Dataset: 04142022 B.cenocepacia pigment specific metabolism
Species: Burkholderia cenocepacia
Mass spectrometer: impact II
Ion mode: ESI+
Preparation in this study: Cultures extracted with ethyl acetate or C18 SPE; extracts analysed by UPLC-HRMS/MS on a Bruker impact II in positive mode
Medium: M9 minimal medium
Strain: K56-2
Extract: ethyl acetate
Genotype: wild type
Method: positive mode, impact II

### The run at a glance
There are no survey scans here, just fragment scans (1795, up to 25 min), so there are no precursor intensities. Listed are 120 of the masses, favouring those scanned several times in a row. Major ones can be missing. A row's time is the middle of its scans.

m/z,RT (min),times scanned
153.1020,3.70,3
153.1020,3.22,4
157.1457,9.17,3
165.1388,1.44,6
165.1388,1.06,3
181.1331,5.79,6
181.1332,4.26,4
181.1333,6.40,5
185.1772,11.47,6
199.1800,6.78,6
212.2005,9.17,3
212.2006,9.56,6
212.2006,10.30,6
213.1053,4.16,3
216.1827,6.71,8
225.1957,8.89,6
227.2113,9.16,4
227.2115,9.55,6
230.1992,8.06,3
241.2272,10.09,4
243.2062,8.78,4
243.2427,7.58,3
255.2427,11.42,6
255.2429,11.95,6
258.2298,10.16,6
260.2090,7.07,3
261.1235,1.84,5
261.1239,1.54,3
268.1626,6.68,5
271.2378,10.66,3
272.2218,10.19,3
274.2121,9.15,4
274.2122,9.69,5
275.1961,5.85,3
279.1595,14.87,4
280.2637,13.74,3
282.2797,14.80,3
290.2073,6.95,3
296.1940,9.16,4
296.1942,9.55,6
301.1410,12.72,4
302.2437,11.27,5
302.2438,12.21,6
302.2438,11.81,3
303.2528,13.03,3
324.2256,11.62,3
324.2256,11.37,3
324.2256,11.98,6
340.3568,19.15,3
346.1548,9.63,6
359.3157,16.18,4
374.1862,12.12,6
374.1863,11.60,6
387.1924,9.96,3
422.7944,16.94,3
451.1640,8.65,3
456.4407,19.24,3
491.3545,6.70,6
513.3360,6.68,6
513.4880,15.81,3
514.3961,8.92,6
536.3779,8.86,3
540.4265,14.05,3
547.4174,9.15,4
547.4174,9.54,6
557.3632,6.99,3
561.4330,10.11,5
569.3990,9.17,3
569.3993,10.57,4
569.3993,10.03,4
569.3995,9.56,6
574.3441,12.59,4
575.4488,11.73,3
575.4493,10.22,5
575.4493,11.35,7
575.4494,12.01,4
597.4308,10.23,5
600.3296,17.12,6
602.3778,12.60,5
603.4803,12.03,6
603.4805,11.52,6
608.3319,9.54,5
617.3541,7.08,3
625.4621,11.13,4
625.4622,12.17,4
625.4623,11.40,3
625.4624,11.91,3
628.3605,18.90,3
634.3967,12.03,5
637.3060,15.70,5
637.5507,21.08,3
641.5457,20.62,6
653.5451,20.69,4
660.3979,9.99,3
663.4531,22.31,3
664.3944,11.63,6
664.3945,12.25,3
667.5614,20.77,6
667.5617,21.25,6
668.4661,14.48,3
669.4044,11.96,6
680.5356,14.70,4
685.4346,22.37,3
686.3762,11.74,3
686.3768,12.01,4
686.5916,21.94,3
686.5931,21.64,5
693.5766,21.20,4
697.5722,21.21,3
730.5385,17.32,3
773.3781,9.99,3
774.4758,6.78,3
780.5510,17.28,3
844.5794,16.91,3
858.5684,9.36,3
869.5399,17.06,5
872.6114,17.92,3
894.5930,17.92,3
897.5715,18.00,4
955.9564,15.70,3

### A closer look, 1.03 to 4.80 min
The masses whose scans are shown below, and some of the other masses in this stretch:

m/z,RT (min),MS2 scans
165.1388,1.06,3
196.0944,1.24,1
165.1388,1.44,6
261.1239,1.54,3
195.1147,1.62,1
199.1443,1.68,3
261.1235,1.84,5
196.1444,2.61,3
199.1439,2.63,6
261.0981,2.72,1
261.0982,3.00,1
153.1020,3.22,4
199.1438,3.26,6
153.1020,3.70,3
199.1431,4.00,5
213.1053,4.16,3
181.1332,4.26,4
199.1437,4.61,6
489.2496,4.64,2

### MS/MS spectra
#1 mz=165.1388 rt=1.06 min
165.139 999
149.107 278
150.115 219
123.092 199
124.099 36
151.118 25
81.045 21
Ion C10H17N2+, likely [M+H]+ of C10H16N2; structure open. Estimated probability 0.93.
Peak assignments: 81.045 = C4H5N2+ loss of C6H12 | 123.092 = C7H11N2+ loss of C3H6 | 149.107 = C9H13N2+ loss of CH4 | 150.115 = C9H14N2+• | 165.139 = C10H17N2+ precursor
Candidates for C10H16N2 [M+H]+, with the chance of each: 0.07 CC(C)c1cnc2n1CCCC2 | 0.04 2,5-Diisopropyl-pyrazine, CC(C)c1cnc(C(C)C)cn1 | 0.89 not listed

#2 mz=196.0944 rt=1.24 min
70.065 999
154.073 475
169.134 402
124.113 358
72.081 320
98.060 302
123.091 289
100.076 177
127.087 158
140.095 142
By mass alone: 124.113 C8H14N+, 123.091 C7H11N2+, 100.076 C5H10NO+, 72.081 C4H10N+, 70.065 C4H8N+. No confident formula. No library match.

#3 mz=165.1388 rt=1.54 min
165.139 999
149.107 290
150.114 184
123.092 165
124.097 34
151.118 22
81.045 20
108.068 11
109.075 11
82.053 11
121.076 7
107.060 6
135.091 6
Ion C10H17N2+, likely [M+H]+ of C10H16N2; structure open. Estimated probability 0.93.
Peak assignments: 81.045 = C4H5N2+ loss of C6H12 | 123.092 = C7H11N2+ loss of C3H6 | 149.107 = C9H13N2+ loss of CH4 | 150.114 = C9H14N2+• | 165.139 = C10H17N2+ precursor
Candidates for C10H16N2 [M+H]+, with the chance of each: 0.07 CC(C)c1cnc2n1CCCC2 | 0.04 2,5-Diisopropyl-pyrazine, CC(C)c1cnc(C(C)C)cn1 | 0.89 not listed

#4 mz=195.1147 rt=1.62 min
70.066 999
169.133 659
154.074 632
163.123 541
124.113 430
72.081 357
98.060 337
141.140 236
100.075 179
By mass alone: 124.113 C8H14N+, 72.081 C4H10N+, 70.066 C4H8N+. No confident formula. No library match.

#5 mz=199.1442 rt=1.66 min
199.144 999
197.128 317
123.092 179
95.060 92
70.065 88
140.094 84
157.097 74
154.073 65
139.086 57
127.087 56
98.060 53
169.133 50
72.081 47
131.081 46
Best ion formula, uncertain: C10H19N2O2+. Estimated probability 0.69.
Peak assignments: 70.065 = C4H8N+ | 72.081 = C4H10N+ | 95.060 = C5H7N2+ | 98.060 = C5H8NO+ | 123.092 = C7H11N2+ loss of C3H8O2 | 127.087 = C6H11N2O+ loss of C4H8O | 131.081 = C5H11N2O2+ loss of C5H8 | 139.086 = C7H11N2O+ loss of C3H8O | 157.097 = C7H13N2O2+ loss of C3H6 | 169.133 = C9H17N2O+ loss of CH2O | 199.144 = C10H19N2O2+ precursor

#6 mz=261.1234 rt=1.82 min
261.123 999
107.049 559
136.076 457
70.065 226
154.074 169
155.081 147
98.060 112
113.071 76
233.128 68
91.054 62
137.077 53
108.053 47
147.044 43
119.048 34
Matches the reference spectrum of cyclo(tyrosyl-prolyl). Formula C14H16N2O3, ion [M+H]+, structure N12CCCC1C(O)=NC(Cc1ccc(O)cc1)C2=O. Belongs to Carboxylic acids and derivatives.
Peak assignments: 70.065 = C4H8N+ pyrrolinium (proline/pyrrolidine immonium) | 91.054 = C7H7+ benzyl/tropylium | 98.060 = C5H8NO+ | 107.049 = C7H7O+ hydroxybenzyl | 113.071 = C5H9N2O+ | 119.048 = C8H7O+ | 136.076 = C8H10NO+ tyrosine immonium | 147.044 = C9H7O2+ | 154.074 = C7H10N2O2+• | 155.081 = C7H11N2O2+ | 233.128 = C13H17N2O2+ loss of CO | 261.123 = C14H17N2O3+ precursor

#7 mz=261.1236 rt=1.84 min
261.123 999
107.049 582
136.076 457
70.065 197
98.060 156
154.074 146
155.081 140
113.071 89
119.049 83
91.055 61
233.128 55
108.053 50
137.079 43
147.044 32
cyclo(tyrosyl-prolyl), C14H16N2O3, [M+H]+, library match (level 2). SMILES O=C1C(Cc2ccc(O)cc2)N=C(O)C2CCCN12. (Carboxylic acids and derivatives).
Peak assignments: 70.065 = C4H8N+ pyrrolinium (proline/pyrrolidine immonium) | 91.055 = C7H7+ benzyl/tropylium | 98.060 = C5H8NO+ | 107.049 = C7H7O+ hydroxybenzyl | 113.071 = C5H9N2O+ | 119.049 = C8H7O+ | 136.076 = C8H10NO+ tyrosine immonium | 147.044 = C9H7O2+ | 154.074 = C7H10N2O2+• | 155.081 = C7H11N2O2+ | 233.128 = C13H17N2O2+ loss of CO | 261.123 = C14H17N2O3+ precursor

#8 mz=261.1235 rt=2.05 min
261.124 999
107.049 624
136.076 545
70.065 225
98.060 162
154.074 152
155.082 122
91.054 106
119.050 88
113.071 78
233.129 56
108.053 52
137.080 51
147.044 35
[M+H]+ of cyclo(tyrosyl-prolyl) (C14H16N2O3); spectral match. O=C1C(Cc2ccc(O)cc2)N=C(O)C2CCCN12. Belongs to Carboxylic acids and derivatives.
Peak assignments: 70.065 = C4H8N+ pyrrolinium (proline/pyrrolidine immonium) | 91.054 = C7H7+ benzyl/tropylium | 98.060 = C5H8NO+ | 107.049 = C7H7O+ hydroxybenzyl | 113.071 = C5H9N2O+ | 119.050 = C8H7O+ | 136.076 = C8H10NO+ tyrosine immonium | 147.044 = C9H7O2+ | 154.074 = C7H10N2O2+• | 155.082 = C7H11N2O2+ | 233.129 = C13H17N2O2+ loss of CO | 261.124 = C14H17N2O3+ precursor

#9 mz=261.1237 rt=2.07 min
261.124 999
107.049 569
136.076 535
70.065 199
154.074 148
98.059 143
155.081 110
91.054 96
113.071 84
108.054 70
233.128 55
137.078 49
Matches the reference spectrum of cyclo(tyrosyl-prolyl). Formula C14H16N2O3, ion [M+H]+, structure O=C1C(Cc2ccc(O)cc2)N=C(O)C2CCCN12. Class: Organic acids and derivatives / Carboxylic acids and derivatives.
Peak assignments: 70.065 = C4H8N+ pyrrolinium (proline/pyrrolidine immonium) | 91.054 = C7H7+ benzyl/tropylium | 98.059 = C5H8NO+ | 107.049 = C7H7O+ hydroxybenzyl | 113.071 = C5H9N2O+ | 136.076 = C8H10NO+ tyrosine immonium | 154.074 = C7H10N2O2+• | 155.081 = C7H11N2O2+ | 233.128 = C13H17N2O2+ loss of CO | 261.124 = C14H17N2O3+ precursor

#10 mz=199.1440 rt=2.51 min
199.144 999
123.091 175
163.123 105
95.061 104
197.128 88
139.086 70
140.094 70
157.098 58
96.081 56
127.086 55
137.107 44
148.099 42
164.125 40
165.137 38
Best ion formula, uncertain: C10H19N2O2+. Estimated probability 0.76.
Peak assignments: 95.061 = C5H7N2+ | 96.081 = C6H10N+ | 123.091 = C7H11N2+ loss of C3H8O2 | 127.086 = C6H11N2O+ loss of C4H8O | 137.107 = C8H13N2+ loss of C2H6O2 | 139.086 = C7H11N2O+ loss of C3H8O | 148.099 = C9H12N2+• | 157.098 = C7H13N2O2+ loss of C3H6 | 163.123 = C10H15N2+ loss of 2 H2O | 199.144 = C10H19N2O2+ precursor

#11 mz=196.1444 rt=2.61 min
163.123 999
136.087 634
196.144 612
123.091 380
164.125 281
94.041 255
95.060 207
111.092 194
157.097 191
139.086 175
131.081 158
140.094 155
The ion is C10H18N3O+. Estimated probability 0.92.
Peak assignments: 94.041 = C4H4N3+ | 95.060 = C5H7N2+ | 111.092 = C6H11N2+ loss of C4H7NO | 123.091 = C7H11N2+ loss of C3H7NO | 136.087 = C7H10N3+ loss of C3H8O | 139.086 = C7H11N2O+ loss of C3H7N | 196.144 = C10H18N3O+ precursor

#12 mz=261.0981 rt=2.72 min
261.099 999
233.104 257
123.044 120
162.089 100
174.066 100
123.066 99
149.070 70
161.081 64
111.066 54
Ion C12H13N4O3+, likely [M+H]+ of C12H12N4O3; structure open. Estimated probability 0.93.
Peak assignments: 111.066 = C4H7N4+ | 123.044 = C7H7O2+ | 123.066 = C5H7N4+ | 149.070 = C8H9N2O+ | 161.081 = C8H9N4+ | 162.089 = C8H10N4+• | 174.066 = C9H8N3O+ loss of C3H5NO2 | 233.104 = C11H13N4O2+ loss of CO | 261.099 = C12H13N4O3+ precursor
Candidates for C12H12N4O3 [M+H]+, with the chance of each: 0.16 Nc1ncc(Cc2cc(O)c(C=O)c(O)c2)c(N)n1 (in silico) | 0.84 not listed

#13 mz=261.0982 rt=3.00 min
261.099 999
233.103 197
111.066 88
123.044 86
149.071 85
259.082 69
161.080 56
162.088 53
Ion C12H13N4O3+, likely [M+H]+ of C12H12N4O3; structure open. Estimated probability 0.92.
Peak assignments: 111.066 = C4H7N4+ | 123.044 = C7H7O2+ | 149.071 = C8H9N2O+ | 233.103 = C11H13N4O2+ loss of CO | 261.099 = C12H13N4O3+ precursor
Candidates for C12H12N4O3 [M+H]+, with the chance of each: 0.16 Nc1ncc(Cc2cc(O)c(C=O)c(O)c2)c(N)n1 (in silico) | 0.84 not listed

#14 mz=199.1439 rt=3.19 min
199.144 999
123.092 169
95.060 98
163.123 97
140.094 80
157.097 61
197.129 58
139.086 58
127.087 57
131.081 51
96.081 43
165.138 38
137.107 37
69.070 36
Best ion formula, uncertain: C10H19N2O2+. Estimated probability 0.76.
Peak assignments: 69.070 = C5H9+ | 95.060 = C5H7N2+ | 96.081 = C6H10N+ | 123.092 = C7H11N2+ loss of C3H8O2 | 127.087 = C6H11N2O+ loss of C4H8O | 131.081 = C5H11N2O2+ loss of C5H8 | 137.107 = C8H13N2+ loss of C2H6O2 | 139.086 = C7H11N2O+ loss of C3H8O | 157.097 = C7H13N2O2+ loss of C3H6 | 163.123 = C10H15N2+ loss of 2 H2O | 199.144 = C10H19N2O2+ precursor

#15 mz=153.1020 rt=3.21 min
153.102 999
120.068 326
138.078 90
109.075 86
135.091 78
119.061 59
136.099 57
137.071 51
Ion C8H13N2O+, likely [M+H]+ of C8H12N2O; structure open. Estimated probability 0.82.
Peak assignments: 109.075 = C6H9N2+ loss of C2H4O | 119.061 = C7H7N2+ | 120.068 = C7H8N2+• | 135.091 = C8H11N2+ loss of H2O | 136.099 = C8H12N2+• | 137.071 = C7H9N2O+ loss of CH4 | 138.078 = C7H10N2O+• | 153.102 = C8H13N2O+ precursor

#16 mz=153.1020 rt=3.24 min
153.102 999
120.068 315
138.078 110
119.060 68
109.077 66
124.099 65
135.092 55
Ion C8H13N2O+, likely [M+H]+ of C8H12N2O; structure open. Estimated probability 0.80.
Peak assignments: 109.077 = C6H9N2+ loss of C2H4O | 119.060 = C7H7N2+ | 120.068 = C7H8N2+• | 135.092 = C8H11N2+ loss of H2O | 138.078 = C7H10N2O+• | 153.102 = C8H13N2O+ precursor

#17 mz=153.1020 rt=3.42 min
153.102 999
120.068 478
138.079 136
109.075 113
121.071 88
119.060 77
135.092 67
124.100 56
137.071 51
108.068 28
Ion C8H13N2O+, likely [M+H]+ of C8H12N2O; structure open. Estimated probability 0.83.
Peak assignments: 109.075 = C6H9N2+ loss of C2H4O | 119.060 = C7H7N2+ | 120.068 = C7H8N2+• | 135.092 = C8H11N2+ loss of H2O | 137.071 = C7H9N2O+ loss of CH4 | 138.079 = C7H10N2O+• | 153.102 = C8H13N2O+ precursor

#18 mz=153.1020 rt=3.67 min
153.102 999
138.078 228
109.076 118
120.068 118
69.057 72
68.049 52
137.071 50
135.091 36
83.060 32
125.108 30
Ion C8H13N2O+, likely [M+H]+ of C8H12N2O; structure open. Estimated probability 0.89.
Peak assignments: 68.049 = C4H6N+ loss of C4H7NO | 83.060 = C4H7N2+ loss of C4H6O | 109.076 = C6H9N2+ loss of C2H4O | 120.068 = C7H8N2+• | 125.108 = C7H13N2+ loss of CO | 135.091 = C8H11N2+ loss of H2O | 137.071 = C7H9N2O+ loss of CH4 | 138.078 = C7H10N2O+• | 153.102 = C8H13N2O+ precursor

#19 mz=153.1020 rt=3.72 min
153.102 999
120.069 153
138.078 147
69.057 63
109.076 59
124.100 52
Ion C8H13N2O+, likely [M+H]+ of C8H12N2O; structure open. Estimated probability 0.93.
Peak assignments: 109.076 = C6H9N2+ loss of C2H4O | 120.069 = C7H8N2+• | 138.078 = C7H10N2O+• | 153.102 = C8H13N2O+ precursor
Candidates for C8H12N2O [M+H]+, with the chance of each: 0.11 2-isopropyl-3-methoxypyrazine, COc1nccnc1C(C)C | 0.08 2-isopropyl-6-methoxypyrazine, COc1cncc(C(C)C)n1 | 0.05 CNc1ccc(O)c(C)c1N (in silico) | 0.76 not listed

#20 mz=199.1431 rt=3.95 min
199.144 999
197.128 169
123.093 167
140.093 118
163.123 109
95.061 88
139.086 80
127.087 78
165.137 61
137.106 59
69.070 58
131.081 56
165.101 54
Ion C10H19N2O2+, likely [M+H]+ of C10H18N2O2; structure open. Estimated probability 0.85.
Peak assignments: 69.070 = C5H9+ | 95.061 = C5H7N2+ | 123.093 = C7H11N2+ loss of C3H8O2 | 127.087 = C6H11N2O+ loss of C4H8O | 131.081 = C5H11N2O2+ loss of C5H8 | 137.106 = C8H13N2+ loss of C2H6O2 | 139.086 = C7H11N2O+ loss of C3H8O | 163.123 = C10H15N2+ loss of 2 H2O | 199.144 = C10H19N2O2+ precursor
Candidates for C10H18N2O2 [M+H]+, with the chance of each: 0.07 Cc1c(C(C)C)n(O)c(C(C)C)[n+]1[O-] | 0.04 CC1CC(=NO)C(C(C)C)CC1=NO | 0.89 not listed

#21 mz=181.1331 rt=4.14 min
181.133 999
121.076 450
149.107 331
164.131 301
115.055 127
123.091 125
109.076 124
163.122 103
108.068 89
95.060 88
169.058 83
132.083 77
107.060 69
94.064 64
The ion is C10H17N2O+. Estimated probability 0.99.
Peak assignments: 94.064 = C6H8N+ loss of C4H9NO | 95.060 = C5H7N2+ loss of C5H10O | 107.060 = C6H7N2+ loss of C4H10O | 108.068 = C6H8N2+• | 109.076 = C6H9N2+ loss of C4H8O | 121.076 = C7H9N2+ loss of C3H8O | 123.091 = C7H11N2+ loss of C3H6O | 149.107 = C9H13N2+ loss of CH4O | 163.122 = C10H15N2+ loss of H2O | 164.131 = C10H16N2+• | 181.133 = C10H17N2O+ precursor

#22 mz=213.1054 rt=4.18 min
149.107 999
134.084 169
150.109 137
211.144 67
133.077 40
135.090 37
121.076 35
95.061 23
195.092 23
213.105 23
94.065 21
Best ion formula, uncertain: C10H17N2OS+. Estimated probability 0.60.
Peak assignments: 134.084 = C8H10N2+• | 149.107 = C9H13N2+ loss of CH4OS | 213.105 = C10H17N2OS+ precursor

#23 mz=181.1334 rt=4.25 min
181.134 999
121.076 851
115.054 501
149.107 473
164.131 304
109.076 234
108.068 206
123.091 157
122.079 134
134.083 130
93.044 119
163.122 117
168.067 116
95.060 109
The ion is C10H17N2O+. Estimated probability 0.99.
Peak assignments: 93.044 = C5H5N2+ loss of C5H12O | 95.060 = C5H7N2+ loss of C5H10O | 108.068 = C6H8N2+• | 109.076 = C6H9N2+ loss of C4H8O | 121.076 = C7H9N2+ loss of C3H8O | 123.091 = C7H11N2+ loss of C3H6O | 134.083 = C8H10N2+• | 149.107 = C9H13N2+ loss of CH4O | 163.122 = C10H15N2+ loss of H2O | 164.131 = C10H16N2+• | 181.134 = C10H17N2O+ precursor

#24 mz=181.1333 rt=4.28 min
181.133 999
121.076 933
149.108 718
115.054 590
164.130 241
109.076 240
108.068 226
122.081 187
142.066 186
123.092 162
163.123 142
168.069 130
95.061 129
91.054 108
The ion is C10H17N2O+. Estimated probability 0.99.
Peak assignments: 91.054 = C7H7+ loss of C3H10N2O | 95.061 = C5H7N2+ loss of C5H10O | 108.068 = C6H8N2+• | 109.076 = C6H9N2+ loss of C4H8O | 121.076 = C7H9N2+ loss of C3H8O | 123.092 = C7H11N2+ loss of C3H6O | 149.108 = C9H13N2+ loss of CH4O | 163.123 = C10H15N2+ loss of H2O | 164.130 = C10H16N2+• | 181.133 = C10H17N2O+ precursor

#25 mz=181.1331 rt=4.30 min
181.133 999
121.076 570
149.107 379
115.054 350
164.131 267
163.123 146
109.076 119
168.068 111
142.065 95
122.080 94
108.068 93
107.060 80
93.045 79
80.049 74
The ion is C10H17N2O+. Estimated probability 0.99.
Peak assignments: 80.049 = C5H6N+ | 93.045 = C5H5N2+ loss of C5H12O | 107.060 = C6H7N2+ loss of C4H10O | 108.068 = C6H8N2+• | 109.076 = C6H9N2+ loss of C4H8O | 121.076 = C7H9N2+ loss of C3H8O | 149.107 = C9H13N2+ loss of CH4O | 163.123 = C10H15N2+ loss of H2O | 164.131 = C10H16N2+• | 181.133 = C10H17N2O+ precursor

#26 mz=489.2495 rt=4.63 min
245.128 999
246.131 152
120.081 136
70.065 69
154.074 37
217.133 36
The ion is C28H33N4O4+. Estimated probability 1.00. Likely class: Carboxylic acids and derivatives.
Peak assignments: 70.065 = C4H8N+ | 120.081 = C8H10N+ | 245.128 = C14H17N2O2+

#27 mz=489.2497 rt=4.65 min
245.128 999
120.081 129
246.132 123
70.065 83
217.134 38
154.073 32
The ion is C28H33N4O4+. Estimated probability 1.00. Likely class: Carboxylic acids and derivatives.
Peak assignments: 70.065 = C4H8N+ | 120.081 = C8H10N+ | 245.128 = C14H17N2O2+

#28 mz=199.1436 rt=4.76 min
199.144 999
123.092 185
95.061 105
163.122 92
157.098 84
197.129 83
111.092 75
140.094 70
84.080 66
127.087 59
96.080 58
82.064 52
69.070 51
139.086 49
Best ion formula, uncertain: C10H19N2O2+. Estimated probability 0.76.
Peak assignments: 69.070 = C5H9+ | 82.064 = C5H8N+ | 84.080 = C5H10N+ | 95.061 = C5H7N2+ | 96.080 = C6H10N+ | 111.092 = C6H11N2+ loss of C4H8O2 | 123.092 = C7H11N2+ loss of C3H8O2 | 127.087 = C6H11N2O+ loss of C4H8O | 139.086 = C7H11N2O+ loss of C3H8O | 157.098 = C7H13N2O2+ loss of C3H6 | 163.122 = C10H15N2+ loss of 2 H2O | 199.144 = C10H19N2O2+ precursor

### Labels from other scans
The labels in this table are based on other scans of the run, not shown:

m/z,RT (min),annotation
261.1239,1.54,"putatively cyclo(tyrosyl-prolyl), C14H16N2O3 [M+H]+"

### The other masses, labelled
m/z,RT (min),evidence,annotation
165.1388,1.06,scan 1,probably C10H16N2 [M+H]+
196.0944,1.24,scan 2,unknown
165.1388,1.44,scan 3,probably C10H16N2 [M+H]+
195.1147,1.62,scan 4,unknown
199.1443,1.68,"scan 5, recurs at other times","tentatively C10H19N2O2+ (perhaps background, or a peak's tail)"
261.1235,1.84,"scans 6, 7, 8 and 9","putatively cyclo(tyrosyl-prolyl), C14H16N2O3 [M+H]+"
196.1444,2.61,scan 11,C10H18N3O+
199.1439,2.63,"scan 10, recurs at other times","tentatively C10H19N2O2+ (perhaps background, or a peak's tail)"
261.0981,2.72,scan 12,probably C12H12N4O3 [M+H]+
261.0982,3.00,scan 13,probably C12H12N4O3 [M+H]+
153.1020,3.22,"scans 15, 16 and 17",probably C8H12N2O [M+H]+
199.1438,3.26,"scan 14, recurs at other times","tentatively C10H19N2O2+ (perhaps background, or a peak's tail)"
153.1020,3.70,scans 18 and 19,probably C8H12N2O [M+H]+
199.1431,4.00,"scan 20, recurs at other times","probably C10H18N2O2 [M+H]+ (perhaps background, or a peak's tail)"
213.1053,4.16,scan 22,tentatively C10H17N2OS+
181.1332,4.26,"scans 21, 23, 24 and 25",C10H17N2O+
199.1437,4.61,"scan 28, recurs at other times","tentatively C10H19N2O2+ (perhaps background, or a peak's tail)"
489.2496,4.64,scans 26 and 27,C28H33N4O4+